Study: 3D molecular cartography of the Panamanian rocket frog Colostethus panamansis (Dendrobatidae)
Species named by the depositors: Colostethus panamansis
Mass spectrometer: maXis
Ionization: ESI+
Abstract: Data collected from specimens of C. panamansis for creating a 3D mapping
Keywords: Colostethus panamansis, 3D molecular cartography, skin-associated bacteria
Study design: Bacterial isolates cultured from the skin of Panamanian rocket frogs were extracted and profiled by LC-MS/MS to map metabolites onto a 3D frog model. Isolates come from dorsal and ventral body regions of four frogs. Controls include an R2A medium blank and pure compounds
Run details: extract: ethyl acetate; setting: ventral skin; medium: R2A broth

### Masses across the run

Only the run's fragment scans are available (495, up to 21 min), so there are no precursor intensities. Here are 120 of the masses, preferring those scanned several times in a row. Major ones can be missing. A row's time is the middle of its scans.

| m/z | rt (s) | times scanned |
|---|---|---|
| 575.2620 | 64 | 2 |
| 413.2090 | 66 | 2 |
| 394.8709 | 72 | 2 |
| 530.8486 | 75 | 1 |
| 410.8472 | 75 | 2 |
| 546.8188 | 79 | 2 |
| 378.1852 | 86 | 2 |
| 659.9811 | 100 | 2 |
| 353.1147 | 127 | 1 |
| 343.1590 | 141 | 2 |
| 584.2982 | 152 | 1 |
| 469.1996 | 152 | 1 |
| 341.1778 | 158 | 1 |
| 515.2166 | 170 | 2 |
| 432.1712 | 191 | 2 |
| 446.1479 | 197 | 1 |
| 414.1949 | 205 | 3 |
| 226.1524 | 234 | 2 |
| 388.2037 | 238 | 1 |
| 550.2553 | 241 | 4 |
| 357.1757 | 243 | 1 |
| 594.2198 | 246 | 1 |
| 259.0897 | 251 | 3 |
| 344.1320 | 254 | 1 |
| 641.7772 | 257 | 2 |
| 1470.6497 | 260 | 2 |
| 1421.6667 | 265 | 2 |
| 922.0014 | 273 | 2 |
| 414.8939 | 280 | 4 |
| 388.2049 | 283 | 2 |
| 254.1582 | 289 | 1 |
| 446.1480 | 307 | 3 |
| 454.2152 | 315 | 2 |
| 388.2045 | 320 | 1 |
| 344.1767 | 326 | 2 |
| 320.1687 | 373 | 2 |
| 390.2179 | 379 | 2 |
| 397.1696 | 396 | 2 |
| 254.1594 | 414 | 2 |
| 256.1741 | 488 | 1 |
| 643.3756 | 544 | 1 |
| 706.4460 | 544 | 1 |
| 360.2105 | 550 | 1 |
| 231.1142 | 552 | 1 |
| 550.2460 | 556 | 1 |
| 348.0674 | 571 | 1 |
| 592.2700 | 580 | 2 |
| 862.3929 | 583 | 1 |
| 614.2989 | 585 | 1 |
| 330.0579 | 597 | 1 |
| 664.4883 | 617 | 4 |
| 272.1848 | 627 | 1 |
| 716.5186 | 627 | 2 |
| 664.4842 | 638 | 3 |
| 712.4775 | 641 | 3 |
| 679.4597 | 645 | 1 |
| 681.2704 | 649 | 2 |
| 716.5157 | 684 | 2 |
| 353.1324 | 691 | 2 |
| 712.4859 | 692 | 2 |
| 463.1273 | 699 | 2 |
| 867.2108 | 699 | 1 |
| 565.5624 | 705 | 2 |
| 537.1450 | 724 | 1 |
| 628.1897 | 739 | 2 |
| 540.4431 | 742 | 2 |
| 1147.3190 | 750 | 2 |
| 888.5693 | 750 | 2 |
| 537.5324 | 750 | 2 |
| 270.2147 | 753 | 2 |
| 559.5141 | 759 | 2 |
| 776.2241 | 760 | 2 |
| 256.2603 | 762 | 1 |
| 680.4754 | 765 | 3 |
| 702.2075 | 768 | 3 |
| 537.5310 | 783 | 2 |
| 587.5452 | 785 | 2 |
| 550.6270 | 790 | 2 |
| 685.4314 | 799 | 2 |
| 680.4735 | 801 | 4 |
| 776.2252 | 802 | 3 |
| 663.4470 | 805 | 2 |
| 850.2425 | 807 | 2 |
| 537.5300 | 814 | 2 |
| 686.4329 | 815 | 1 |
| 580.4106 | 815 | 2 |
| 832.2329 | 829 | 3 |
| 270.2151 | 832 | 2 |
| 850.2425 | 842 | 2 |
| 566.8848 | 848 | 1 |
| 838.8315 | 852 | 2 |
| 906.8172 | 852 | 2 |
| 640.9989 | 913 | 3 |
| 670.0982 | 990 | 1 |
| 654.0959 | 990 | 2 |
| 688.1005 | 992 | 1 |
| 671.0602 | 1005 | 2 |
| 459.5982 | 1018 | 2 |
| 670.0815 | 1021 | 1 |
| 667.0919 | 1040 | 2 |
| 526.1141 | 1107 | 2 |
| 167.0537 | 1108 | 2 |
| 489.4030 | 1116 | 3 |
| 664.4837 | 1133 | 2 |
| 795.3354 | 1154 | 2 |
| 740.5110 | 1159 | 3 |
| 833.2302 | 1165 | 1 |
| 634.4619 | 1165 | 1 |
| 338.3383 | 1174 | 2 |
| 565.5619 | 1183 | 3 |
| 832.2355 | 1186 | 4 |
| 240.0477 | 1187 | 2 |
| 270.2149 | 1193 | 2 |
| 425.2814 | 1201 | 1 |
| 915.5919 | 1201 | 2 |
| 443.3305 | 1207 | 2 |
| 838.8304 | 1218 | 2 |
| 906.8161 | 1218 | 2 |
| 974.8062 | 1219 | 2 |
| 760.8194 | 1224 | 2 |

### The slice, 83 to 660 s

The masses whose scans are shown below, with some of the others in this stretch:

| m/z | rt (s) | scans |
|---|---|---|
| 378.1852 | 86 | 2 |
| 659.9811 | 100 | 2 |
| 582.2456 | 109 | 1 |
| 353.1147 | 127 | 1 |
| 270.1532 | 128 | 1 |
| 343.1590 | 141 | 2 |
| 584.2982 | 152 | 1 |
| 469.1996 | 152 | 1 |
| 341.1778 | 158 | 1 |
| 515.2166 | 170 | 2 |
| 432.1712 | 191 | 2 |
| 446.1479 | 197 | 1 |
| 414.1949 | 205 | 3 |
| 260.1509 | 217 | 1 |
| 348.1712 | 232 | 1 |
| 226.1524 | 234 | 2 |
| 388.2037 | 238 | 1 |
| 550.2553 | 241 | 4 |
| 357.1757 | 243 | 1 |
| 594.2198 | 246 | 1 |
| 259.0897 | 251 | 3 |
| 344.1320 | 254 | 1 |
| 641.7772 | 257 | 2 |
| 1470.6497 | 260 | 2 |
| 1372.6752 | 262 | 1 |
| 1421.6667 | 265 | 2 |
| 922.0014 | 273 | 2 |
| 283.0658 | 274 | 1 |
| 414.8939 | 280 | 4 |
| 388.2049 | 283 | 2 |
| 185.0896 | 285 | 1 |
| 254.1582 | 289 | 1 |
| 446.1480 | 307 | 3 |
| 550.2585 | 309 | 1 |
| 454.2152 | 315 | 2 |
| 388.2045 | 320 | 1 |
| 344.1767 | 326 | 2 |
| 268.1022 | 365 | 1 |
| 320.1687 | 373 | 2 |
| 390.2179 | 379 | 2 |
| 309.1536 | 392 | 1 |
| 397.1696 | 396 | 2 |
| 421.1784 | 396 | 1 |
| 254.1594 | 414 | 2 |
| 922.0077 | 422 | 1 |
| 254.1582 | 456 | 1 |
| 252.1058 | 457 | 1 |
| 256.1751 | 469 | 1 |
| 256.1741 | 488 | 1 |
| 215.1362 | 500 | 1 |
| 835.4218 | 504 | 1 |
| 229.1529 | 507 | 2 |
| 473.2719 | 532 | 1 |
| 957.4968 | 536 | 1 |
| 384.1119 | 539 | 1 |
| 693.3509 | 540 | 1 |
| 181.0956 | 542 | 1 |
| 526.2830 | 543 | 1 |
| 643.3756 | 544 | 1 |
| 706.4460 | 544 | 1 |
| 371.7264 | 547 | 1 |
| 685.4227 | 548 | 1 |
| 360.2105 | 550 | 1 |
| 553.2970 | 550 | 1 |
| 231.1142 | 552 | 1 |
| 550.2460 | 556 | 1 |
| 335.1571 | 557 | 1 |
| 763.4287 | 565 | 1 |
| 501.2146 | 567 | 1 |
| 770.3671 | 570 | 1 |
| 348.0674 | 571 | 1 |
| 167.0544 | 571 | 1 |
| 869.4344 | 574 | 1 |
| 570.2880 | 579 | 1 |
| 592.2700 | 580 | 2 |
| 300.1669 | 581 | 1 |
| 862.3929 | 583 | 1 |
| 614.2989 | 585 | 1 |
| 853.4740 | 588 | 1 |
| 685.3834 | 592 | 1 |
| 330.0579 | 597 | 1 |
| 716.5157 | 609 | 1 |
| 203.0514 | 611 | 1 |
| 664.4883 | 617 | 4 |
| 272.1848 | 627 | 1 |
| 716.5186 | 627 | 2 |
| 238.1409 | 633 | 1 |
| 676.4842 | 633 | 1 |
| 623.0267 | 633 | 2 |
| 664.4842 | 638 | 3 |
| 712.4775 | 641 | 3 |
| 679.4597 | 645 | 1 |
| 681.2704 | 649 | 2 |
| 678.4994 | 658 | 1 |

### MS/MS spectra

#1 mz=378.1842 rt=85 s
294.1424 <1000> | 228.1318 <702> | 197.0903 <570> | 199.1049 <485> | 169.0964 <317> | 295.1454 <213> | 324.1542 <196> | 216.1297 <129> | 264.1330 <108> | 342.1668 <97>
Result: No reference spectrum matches. Tentative formulas, best first: C19H28N3O3S+, score 0.30. Losses from the precursor: 3 H2O to 324.1542, C6H10O5 to 216.1297.

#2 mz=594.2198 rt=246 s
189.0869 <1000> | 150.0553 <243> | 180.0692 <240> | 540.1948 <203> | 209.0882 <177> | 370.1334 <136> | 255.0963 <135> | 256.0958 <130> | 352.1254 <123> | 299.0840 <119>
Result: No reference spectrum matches. Tentative formulas, best first: C28H37ClN3O9+, score 0.09.

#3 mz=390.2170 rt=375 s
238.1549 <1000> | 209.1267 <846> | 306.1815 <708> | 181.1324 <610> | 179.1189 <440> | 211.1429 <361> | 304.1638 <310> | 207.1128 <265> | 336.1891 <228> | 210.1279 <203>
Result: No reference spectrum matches. Formula: undetermined.

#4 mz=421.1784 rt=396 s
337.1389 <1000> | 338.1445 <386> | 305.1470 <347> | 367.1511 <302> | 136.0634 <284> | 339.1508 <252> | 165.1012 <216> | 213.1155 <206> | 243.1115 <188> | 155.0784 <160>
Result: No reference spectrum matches. Tentative formulas, best first: C21H29N2O5S+, score 0.11.

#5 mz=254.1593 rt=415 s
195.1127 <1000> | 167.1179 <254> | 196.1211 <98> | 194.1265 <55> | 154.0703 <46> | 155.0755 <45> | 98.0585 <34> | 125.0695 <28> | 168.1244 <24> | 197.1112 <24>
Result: Ion C11H20N5O2+, likely [M+H]+ of C11H19N5O2; structure open. This scan alone may not settle the call.
Peak assignments: 195.1127 C10H15N2O2+; 194.1265 C10H16N3O+; 167.1179 C9H15N2O+
Candidates for C11H19N5O2 [M+H]+, with the chance of each: Verpacamide A, NC(N)=NCCCC1NC(=O)C2CCCN2C1=O 0.47; not listed 0.53

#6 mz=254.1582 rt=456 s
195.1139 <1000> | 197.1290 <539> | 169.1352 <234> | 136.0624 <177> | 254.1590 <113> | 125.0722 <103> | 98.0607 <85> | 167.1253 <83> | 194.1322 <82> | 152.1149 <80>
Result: Ion formula probably C11H20N5O2+. This scan alone may not settle the call.
Peak assignments: 254.1590 precursor; 197.1290 C10H17N2O2+; 195.1139 C10H15N2O2+; 169.1352 C9H17N2O+; 136.0624 C5H6N5+; 125.0722 C6H9N2O+; 98.0607 C5H8NO+
Candidates for C11H19N5O2 [M+H]+, with the chance of each: Verpacamide A, NC(N)=NCCCC1NC(=O)C2CCCN2C1=O 0.33; not listed 0.67

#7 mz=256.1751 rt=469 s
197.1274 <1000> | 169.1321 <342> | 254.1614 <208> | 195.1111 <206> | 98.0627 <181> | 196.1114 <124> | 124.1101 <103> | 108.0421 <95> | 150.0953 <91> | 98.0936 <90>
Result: Ion C11H22N5O2+, likely [M+H]+ of C11H21N5O2; structure open. Class: Carboxylic acids and derivatives.
Peak assignments: 197.1274 C10H17N2O2+
Candidates for C11H21N5O2 [M+H]+, with the chance of each: CC(C)C1NC(=O)C(CCCNC(=N)N)NC1=O (in silico) 0.17; not listed 0.83

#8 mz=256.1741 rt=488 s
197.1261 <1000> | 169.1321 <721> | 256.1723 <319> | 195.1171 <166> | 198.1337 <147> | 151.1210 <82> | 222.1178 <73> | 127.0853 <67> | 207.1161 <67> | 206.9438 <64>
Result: Ion C11H22N5O2+, likely [M+H]+ of C11H21N5O2; structure open. This scan alone may not settle the call.
Peak assignments: 198.1337 C8H16N5O+
Candidates for C11H21N5O2 [M+H]+, with the chance of each: CC(C)C1NC(=O)C(CCCNC(=N)N)NC1=O (in silico) 0.12; not listed 0.88

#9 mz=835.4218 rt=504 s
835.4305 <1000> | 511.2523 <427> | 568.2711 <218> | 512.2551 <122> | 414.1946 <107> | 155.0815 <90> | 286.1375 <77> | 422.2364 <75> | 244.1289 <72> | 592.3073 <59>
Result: Ion formula probably C37H59N10O12+.
Peak assignments: 835.4305 precursor; 155.0815 C7H11N2O2+

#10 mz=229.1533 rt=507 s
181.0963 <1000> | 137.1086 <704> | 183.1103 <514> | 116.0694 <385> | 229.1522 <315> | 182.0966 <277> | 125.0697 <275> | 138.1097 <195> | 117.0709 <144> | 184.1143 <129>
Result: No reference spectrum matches. Formula: undetermined. Losses from the precursor: C2H6O to 183.1103. By mass alone: 137.1086 C8H13N2+, 116.0694 C5H10NO2+.

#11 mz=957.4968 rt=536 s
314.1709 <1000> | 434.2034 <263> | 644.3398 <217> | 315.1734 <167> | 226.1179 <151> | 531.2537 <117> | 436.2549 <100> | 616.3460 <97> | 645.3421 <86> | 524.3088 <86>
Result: Ion C45H69N10O13+, likely [M+H]+ of C45H68N10O13; structure open.

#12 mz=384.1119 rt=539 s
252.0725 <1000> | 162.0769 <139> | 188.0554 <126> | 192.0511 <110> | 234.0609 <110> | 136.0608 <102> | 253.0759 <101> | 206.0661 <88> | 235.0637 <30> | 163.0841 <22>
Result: [M+H]+, C14H17N5O8, O=C(O)CC(Nc1ncnc2c1ncn2C1OC(CO)C(O)C1O)C(=O)O, S-N6-succinyladenosine [level 2] Isomers are not excluded.
Peak assignments: 252.0725 C9H10N5O4+ from *n1cnc2c(NC(CC(=O)O)C(=O)O)ncnc21

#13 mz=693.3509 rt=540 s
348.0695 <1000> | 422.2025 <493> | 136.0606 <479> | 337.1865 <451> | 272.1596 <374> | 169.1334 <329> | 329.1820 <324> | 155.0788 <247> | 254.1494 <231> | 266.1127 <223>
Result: Ion C31H49N8O10+, likely [M+H]+ of C31H48N8O10; structure open.
Peak assignments: 254.1494 C12H20N3O3+; 169.1334 C9H17N2O+

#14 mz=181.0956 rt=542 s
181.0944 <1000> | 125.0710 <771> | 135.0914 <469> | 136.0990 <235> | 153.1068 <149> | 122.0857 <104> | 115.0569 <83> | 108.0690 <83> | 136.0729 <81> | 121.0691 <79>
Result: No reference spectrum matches. Tentative formulas, best first: C9H13N2O2+, score 0.63. If right, neutral C9H12N2O2, [M+H]+. Under C9H13N2O2+: fragments: 135.0914 C8H11N2+, 125.0710 C6H9N2O+. Losses from the precursor: CH3NO to 136.0729, CH2O2 to 135.0914.

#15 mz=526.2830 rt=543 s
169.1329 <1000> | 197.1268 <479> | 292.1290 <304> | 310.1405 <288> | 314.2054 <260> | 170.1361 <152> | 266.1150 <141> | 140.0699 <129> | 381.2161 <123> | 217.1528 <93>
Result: Ion C24H40N5O8+, likely [M+H]+ of C24H39N5O8; structure open.
Peak assignments: 310.1405 C14H20N3O5+; 292.1290 C14H18N3O4+; 169.1329 C9H17N2O+; 140.0699 C7H10NO2+
Candidates for C24H39N5O8 [M+H]+, with the chance of each: CC(C)C(NC(=O)C(NC(=O)C1CCCN1C(=O)C(NC(=O)C1CCC(=O)N1)C(C)O)C(C)C)C(=O)O (in silico) 0.15; not listed 0.85

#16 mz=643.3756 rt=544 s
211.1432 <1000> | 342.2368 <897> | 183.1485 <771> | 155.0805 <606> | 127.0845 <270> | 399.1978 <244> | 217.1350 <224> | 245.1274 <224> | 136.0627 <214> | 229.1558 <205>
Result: Ion C33H51N6O7+, likely [M+H]+ of C33H50N6O7; structure open.
Peak assignments: 399.1978 C16H27N6O6+; 245.1274 C14H17N2O2+; 229.1558 C11H21N2O3+; 217.1350 C13H17N2O+; 211.1432 C11H19N2O2+; 183.1485 C10H19N2O+; 155.0805 C7H11N2O2+; 136.0627 C5H6N5+
Candidates for C33H50N6O7 [M+H]+, with the chance of each: CCC(C)C(NC(=O)C(NC(=O)C1CCCN1C(=O)C(Cc1ccccc1)NC(=O)C1CCCN1C(=O)CN)C(C)CC)C(=O)O 0.09; CCC(C)C(NC(=O)C1CCCN1C(=O)C(Cc1ccccc1)NC(=O)C1CCCN1C(=O)CN)C(=O)NC(CC(C)C)C(=O)O 0.03; not listed 0.88

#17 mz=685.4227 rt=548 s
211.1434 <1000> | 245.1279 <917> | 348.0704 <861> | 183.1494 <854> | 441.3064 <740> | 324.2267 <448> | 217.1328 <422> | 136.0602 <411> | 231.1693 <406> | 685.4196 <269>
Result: Ion C36H57N6O7+, likely [M+H]+ of C36H56N6O7; structure open. This scan alone may not settle the call.
Peak assignments: 348.0704 C17H10N5O4+; 245.1279 C14H17N2O2+; 231.1693 C11H23N2O3+; 217.1328 C13H17N2O+; 211.1434 C11H19N2O2+; 183.1494 C10H19N2O+
Candidates for C36H56N6O7 [M+H]+, with the chance of each: CCC(C)C(NC(=O)C(NC(=O)C1CCCN1C(=O)C(Cc1ccccc1)NC(=O)C1CCCN1)C(C)CC)C(=O)NC(C(=O)O)C(C)C 0.09; CCC(C)C(NC(=O)C1CCCN1C(=O)C(Cc1ccccc1)NC(=O)C1CCCN1)C(=O)NC(CC(C)C)C(=O)NC(C(=O)O)C(C)C (in silico) 0.03; not listed 0.88

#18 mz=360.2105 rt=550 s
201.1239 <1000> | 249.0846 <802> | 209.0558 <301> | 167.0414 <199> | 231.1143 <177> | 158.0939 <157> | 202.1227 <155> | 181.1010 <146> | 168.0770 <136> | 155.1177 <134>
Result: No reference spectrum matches. Formula: undetermined.

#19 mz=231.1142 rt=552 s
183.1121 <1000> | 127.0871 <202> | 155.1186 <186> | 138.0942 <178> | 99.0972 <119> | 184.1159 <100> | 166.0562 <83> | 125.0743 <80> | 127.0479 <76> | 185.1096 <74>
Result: [M+H]+ of C10H18N2O2S; a weak lead is 3-(2-methylsulfanylethyl)-6-propan-2-ylpiperazine-2,5-dione, CSCCC1NC(=O)C(C(C)C)NC1=O or something close to it. This scan alone may not settle the call.
Peak assignments: 185.1096 C9H17N2S+; 183.1121 C9H15N2O2+; 155.1186 C8H15N2O+; 127.0871 C6H11N2O+

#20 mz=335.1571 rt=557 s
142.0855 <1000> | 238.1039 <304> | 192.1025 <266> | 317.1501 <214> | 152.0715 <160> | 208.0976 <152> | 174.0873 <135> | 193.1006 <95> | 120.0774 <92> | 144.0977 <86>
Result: Ion formula probably C17H23N2O5+. This scan alone may not settle the call.
Peak assignments: 317.1501 C17H21N2O4+; 208.0976 C11H14NO3+; 193.1006 C15H13+; 192.1025 C11H14NO2+; 152.0715 C8H10NO2+; 142.0855 C7H12NO2+

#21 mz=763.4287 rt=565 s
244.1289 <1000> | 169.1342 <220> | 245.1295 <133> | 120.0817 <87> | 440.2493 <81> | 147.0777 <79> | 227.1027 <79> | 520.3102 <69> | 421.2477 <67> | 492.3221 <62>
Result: Ion formula probably C36H59N8O10+.
Peak assignments: 169.1342 C9H17N2O+; 147.0777 C5H11N2O3+; 120.0817 C8H10N+

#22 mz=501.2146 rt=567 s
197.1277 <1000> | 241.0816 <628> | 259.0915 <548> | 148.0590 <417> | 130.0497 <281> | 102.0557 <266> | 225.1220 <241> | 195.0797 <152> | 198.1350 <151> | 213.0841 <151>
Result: Ion C21H33N4O10+, likely [M+H]+ of C21H32N4O10; structure open.
Peak assignments: 241.0816 C10H13N2O5+; 213.0841 C4H13N4O6+; 197.1277 C10H17N2O2+; 195.0797 C14H11O+; 130.0497 C5H8NO3+; 102.0557 C4H8NO2+
Candidates for C21H32N4O10 [M+H]+, with the chance of each: CC(C)CC(NC(=O)C1CCC(=O)N1)C(=O)NC(CCC(=O)O)C(=O)NC(CCC(=O)O)C(=O)O (in silico) 0.08; CCC(C)C(NC(=O)C1CCC(=O)N1)C(=O)NC(CCC(=O)O)C(=O)NC(CCC(=O)O)C(=O)O (in silico) 0.07; not listed 0.85

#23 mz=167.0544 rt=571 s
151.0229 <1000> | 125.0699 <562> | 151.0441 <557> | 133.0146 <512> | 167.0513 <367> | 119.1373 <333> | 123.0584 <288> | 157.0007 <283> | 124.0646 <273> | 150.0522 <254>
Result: Ion formula probably C5H11O6+. This scan alone may not settle the call. Much of the strong signal is not assigned to this ion.

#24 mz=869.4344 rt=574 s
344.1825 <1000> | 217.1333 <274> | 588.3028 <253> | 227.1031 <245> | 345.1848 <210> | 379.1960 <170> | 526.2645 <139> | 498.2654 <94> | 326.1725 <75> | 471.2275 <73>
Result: Ion formula probably C42H61N8O12+.
Peak assignments: 217.1333 C13H17N2O+

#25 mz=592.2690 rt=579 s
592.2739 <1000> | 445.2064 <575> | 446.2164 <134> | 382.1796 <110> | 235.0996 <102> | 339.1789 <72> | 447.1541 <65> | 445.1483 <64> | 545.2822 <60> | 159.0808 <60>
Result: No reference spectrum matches. Formula: undetermined.

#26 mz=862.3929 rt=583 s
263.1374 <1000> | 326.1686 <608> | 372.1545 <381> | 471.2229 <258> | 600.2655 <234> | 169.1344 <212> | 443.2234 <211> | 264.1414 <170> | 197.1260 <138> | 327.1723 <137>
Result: Ion C43H56N7O12+, likely [M+H]+ of C43H55N7O12; structure open.
Peak assignments: 197.1260 C5H17N4O4+; 169.1344 C9H17N2O+

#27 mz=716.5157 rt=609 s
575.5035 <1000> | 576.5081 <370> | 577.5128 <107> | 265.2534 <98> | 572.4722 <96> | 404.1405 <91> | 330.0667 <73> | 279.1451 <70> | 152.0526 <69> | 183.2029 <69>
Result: Probably PE 34:2, C39H74NO8P, as [M+H]+.
Peak assignments: 575.5035 C37H67O4+; 265.2534 C18H33O+

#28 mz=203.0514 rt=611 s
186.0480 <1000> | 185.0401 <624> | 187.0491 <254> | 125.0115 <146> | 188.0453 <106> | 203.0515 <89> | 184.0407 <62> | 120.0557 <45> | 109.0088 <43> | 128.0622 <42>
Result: [M+H]+ of C12H10OS; best candidate, uncertain: Diphenylsulfoxide, [O-][S+](c1ccccc1)c1ccccc1. This scan alone may not settle the call.
Peak assignments: 203.0515 precursor; 185.0401 C12H9S+; 109.0088 C6H5S+
Candidates for C12H10OS [M+H]+, with the chance of each: Diphenylsulfoxide, [O-][S+](c1ccccc1)c1ccccc1 0.56; not listed 0.44

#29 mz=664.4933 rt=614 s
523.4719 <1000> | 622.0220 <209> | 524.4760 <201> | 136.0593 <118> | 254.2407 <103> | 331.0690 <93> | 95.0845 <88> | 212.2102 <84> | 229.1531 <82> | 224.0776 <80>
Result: phosphatidylethanolamine; PE 30:0; C35H70NO8P; [M+H]+. Sum composition; the individual chains are not resolved.
Peak assignments: 523.4719 C33H63O4+; 136.0593 C4H10NO4+; 95.0845 C7H11+

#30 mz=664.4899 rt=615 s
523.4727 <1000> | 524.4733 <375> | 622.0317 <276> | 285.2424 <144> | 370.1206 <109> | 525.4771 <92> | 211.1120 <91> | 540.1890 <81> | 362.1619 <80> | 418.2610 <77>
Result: Fragments are those of a phosphatidylethanolamine. Mass fits PE 30:0, C35H70NO8P, as [M+H]+.
Peak assignments: 523.4727 C33H63O4+; 418.2610 C17H41NO8P+; 285.2424 C17H33O3+; 211.1120 C15H15O+

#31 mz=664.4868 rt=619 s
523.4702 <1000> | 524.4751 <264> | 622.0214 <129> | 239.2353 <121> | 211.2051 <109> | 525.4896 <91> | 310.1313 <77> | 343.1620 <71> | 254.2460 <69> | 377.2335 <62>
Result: Ion formula probably C35H71NO8P+.
Peak assignments: 525.4896 C33H65O4+; 523.4702 C33H63O4+; 254.2460 C16H32NO+; 239.2353 C16H31O+; 211.2051 C14H27O+

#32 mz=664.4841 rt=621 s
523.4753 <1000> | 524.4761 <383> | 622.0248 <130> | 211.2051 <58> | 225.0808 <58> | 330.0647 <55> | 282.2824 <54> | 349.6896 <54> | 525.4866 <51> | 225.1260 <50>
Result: Ion formula probably C35H71NO8P+. This scan alone may not settle the call.
Peak assignments: 525.4866 C33H65O4+; 523.4753 C33H63O4+; 282.2824 C18H36NO+; 211.2051 C14H27O+

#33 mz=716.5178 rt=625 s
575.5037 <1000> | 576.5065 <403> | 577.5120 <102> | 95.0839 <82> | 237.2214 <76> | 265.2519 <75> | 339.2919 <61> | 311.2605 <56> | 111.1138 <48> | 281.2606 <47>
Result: Ion C39H75NO8P+, likely [M+H]+ of C39H74NO8P; structure open.
Peak assignments: 575.5037 C37H67O4+; 265.2519 C18H33O+; 237.2214 C16H29O+; 95.0839 C7H11+

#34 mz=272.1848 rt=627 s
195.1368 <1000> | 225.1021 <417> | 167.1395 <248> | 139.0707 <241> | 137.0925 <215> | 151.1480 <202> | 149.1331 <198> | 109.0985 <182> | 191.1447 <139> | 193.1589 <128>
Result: Ion formula probably C14H26NO4+.

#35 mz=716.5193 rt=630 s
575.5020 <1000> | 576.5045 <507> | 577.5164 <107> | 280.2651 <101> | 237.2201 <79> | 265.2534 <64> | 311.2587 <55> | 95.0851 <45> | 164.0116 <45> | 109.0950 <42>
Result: phosphatidylethanolamine; PE 34:2; C39H74NO8P; [M+H]+. Sum composition; the individual chains are not resolved.
Peak assignments: 575.5020 C37H67O4+; 311.2587 C19H35O3+; 280.2651 C18H34NO+; 265.2534 C18H33O+; 237.2201 C16H29O+; 95.0851 C7H11+

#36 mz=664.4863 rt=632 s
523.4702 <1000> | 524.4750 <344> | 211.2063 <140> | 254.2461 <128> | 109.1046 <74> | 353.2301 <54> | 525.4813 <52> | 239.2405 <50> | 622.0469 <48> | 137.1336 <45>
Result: Ion C35H71NO8P+, likely [M+H]+ of C35H70NO8P; structure open. This scan alone may not settle the call.
Peak assignments: 523.4702 C33H63O4+; 254.2461 C16H32NO+; 211.2063 C14H27O+; 137.1336 C10H17+

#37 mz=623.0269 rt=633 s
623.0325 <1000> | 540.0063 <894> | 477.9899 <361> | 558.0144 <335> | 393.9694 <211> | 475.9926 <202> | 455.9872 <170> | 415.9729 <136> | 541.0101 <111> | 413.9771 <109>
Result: Likely inorganic or metal-containing ion.

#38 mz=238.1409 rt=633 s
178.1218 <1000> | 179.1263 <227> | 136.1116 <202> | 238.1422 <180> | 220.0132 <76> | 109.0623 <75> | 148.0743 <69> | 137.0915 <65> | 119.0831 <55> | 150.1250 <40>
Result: Ion C13H20NO3+, likely [M+H]+ of C13H19NO3; structure open. This scan alone may not settle the call.
Peak assignments: 238.1422 precursor; 178.1218 C11H16NO+; 148.0743 C9H10NO+; 136.1116 C9H14N+

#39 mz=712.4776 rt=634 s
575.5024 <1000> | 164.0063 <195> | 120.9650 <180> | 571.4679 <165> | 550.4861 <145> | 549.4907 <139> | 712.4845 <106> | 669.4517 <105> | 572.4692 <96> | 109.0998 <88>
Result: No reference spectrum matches. Tentative formulas, best first: C40H67NNaO8+, score 0.08.

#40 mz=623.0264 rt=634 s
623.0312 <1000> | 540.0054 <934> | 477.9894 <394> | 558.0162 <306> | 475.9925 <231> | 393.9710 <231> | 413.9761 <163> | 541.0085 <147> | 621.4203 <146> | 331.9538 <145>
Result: Likely inorganic or metal-containing ion.

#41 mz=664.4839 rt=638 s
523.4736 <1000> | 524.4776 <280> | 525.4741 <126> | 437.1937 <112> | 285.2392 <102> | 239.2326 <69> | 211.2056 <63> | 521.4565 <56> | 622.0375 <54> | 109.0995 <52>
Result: Ion formula probably C35H71NO8P+. This scan alone may not settle the call.
Peak assignments: 523.4736 C33H63O4+; 521.4565 C33H61O4+; 285.2392 C17H33O3+; 211.2056 C14H27O+; 109.0995 C8H13+

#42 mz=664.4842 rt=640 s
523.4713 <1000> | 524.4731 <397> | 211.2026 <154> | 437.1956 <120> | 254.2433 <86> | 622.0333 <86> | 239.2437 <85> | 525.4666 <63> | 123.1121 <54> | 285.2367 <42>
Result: Ion formula probably C35H71NO8P+.
Peak assignments: 523.4713 C33H63O4+

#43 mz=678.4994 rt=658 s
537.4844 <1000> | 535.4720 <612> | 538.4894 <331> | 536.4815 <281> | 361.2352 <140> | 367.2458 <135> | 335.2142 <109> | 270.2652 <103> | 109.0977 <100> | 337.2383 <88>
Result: Ion formula probably C36H73NO8P+.
Peak assignments: 537.4844 C34H65O4+; 536.4815 C30H67NO4P+; 535.4720 C34H63O4+; 361.2352 C22H33O4+; 337.2383 C20H33O4+

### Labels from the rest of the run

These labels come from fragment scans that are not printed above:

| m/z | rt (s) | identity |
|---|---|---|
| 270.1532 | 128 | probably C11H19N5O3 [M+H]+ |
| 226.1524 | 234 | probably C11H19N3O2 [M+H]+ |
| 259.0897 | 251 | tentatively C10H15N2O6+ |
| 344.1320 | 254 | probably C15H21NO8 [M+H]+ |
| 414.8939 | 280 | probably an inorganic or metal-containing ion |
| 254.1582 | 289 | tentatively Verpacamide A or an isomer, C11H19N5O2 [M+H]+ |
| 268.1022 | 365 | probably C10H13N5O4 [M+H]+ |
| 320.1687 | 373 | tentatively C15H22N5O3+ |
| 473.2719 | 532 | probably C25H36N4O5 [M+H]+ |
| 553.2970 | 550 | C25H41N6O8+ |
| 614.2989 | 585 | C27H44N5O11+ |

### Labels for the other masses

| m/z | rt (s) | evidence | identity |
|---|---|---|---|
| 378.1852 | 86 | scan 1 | unknown |
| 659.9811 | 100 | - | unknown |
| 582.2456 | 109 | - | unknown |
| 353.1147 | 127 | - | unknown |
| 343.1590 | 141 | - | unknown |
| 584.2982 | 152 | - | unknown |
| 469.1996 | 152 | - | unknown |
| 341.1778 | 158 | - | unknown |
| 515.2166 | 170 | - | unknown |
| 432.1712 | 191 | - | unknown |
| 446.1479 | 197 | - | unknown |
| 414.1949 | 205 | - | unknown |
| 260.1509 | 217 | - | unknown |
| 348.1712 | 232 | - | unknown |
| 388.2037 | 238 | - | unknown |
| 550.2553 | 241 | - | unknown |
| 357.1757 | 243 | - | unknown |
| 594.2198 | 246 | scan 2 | unknown |
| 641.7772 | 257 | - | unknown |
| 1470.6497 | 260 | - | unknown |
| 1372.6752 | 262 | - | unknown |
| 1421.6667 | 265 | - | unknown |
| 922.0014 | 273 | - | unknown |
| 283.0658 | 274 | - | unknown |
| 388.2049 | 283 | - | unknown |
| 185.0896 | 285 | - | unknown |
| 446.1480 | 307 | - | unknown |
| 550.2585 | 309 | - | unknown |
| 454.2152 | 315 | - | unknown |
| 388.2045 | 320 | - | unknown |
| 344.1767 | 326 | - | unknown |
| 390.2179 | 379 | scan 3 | unknown |
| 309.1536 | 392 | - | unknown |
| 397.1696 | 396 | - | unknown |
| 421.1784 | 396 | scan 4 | unknown |
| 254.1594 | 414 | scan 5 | probably C11H19N5O2 [M+H]+ |
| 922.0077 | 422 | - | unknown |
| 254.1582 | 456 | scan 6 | tentatively C11H20N5O2+ |
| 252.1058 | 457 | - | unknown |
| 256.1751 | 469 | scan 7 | probably C11H21N5O2 [M+H]+ |
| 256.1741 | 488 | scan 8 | probably C11H21N5O2 [M+H]+ |
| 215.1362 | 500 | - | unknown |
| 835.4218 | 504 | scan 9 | tentatively C37H59N10O12+ |
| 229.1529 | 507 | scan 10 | unknown |
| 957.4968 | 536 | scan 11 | probably C45H68N10O13 [M+H]+ |
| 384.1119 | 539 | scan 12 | putatively S-N6-succinyladenosine, C14H17N5O8 [M+H]+ |
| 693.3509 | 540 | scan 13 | probably C31H48N8O10 [M+H]+ |
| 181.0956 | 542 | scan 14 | unknown |
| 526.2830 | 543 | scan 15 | probably C24H39N5O8 [M+H]+ |
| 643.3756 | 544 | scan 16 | probably C33H50N6O7 [M+H]+ |
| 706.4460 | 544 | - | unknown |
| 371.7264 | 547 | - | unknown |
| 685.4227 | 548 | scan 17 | probably C36H56N6O7 [M+H]+ |
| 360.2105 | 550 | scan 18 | unknown |
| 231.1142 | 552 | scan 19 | tentatively 3-(2-methylsulfanylethyl)-6-propan-2-ylpiperazine-2,5-dione or an isomer, C10H18N2O2S [M+H]+ |
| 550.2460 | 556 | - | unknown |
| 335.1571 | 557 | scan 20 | tentatively C17H23N2O5+ |
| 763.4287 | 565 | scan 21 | tentatively C36H59N8O10+ |
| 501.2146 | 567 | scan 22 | probably C21H32N4O10 [M+H]+ |
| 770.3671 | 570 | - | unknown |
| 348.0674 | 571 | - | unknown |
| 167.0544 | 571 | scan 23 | tentatively C5H11O6+ (the spectrum may be mixed) |
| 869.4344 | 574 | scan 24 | tentatively C42H61N8O12+ |
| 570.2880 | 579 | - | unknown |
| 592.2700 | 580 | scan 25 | unknown |
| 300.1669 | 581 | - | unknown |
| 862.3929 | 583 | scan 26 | probably C43H55N7O12 [M+H]+ |
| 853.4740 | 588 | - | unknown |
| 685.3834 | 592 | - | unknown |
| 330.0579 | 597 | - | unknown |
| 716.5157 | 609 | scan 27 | likely PE 34:2, C39H74NO8P [M+H]+ |
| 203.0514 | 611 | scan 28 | tentatively Diphenylsulfoxide, C12H10OS [M+H]+, usually a lab contaminant |
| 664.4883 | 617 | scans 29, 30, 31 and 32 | PE 30:0, C35H70NO8P [M+H]+ |
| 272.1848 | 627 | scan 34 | tentatively C14H26NO4+ |
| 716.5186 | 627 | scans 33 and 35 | PE 34:2, C39H74NO8P [M+H]+ |
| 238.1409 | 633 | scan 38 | probably C13H19NO3 [M+H]+ |
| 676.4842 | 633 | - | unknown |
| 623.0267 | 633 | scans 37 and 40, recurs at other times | probably an inorganic or metal-containing ion (perhaps background, or a peak's tail) |
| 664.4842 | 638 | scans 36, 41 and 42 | probably C35H70NO8P [M+H]+ |
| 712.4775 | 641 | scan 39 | unknown |
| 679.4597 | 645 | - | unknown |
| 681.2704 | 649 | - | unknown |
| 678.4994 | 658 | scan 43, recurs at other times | tentatively C36H73NO8P+ (perhaps background, or a peak's tail) |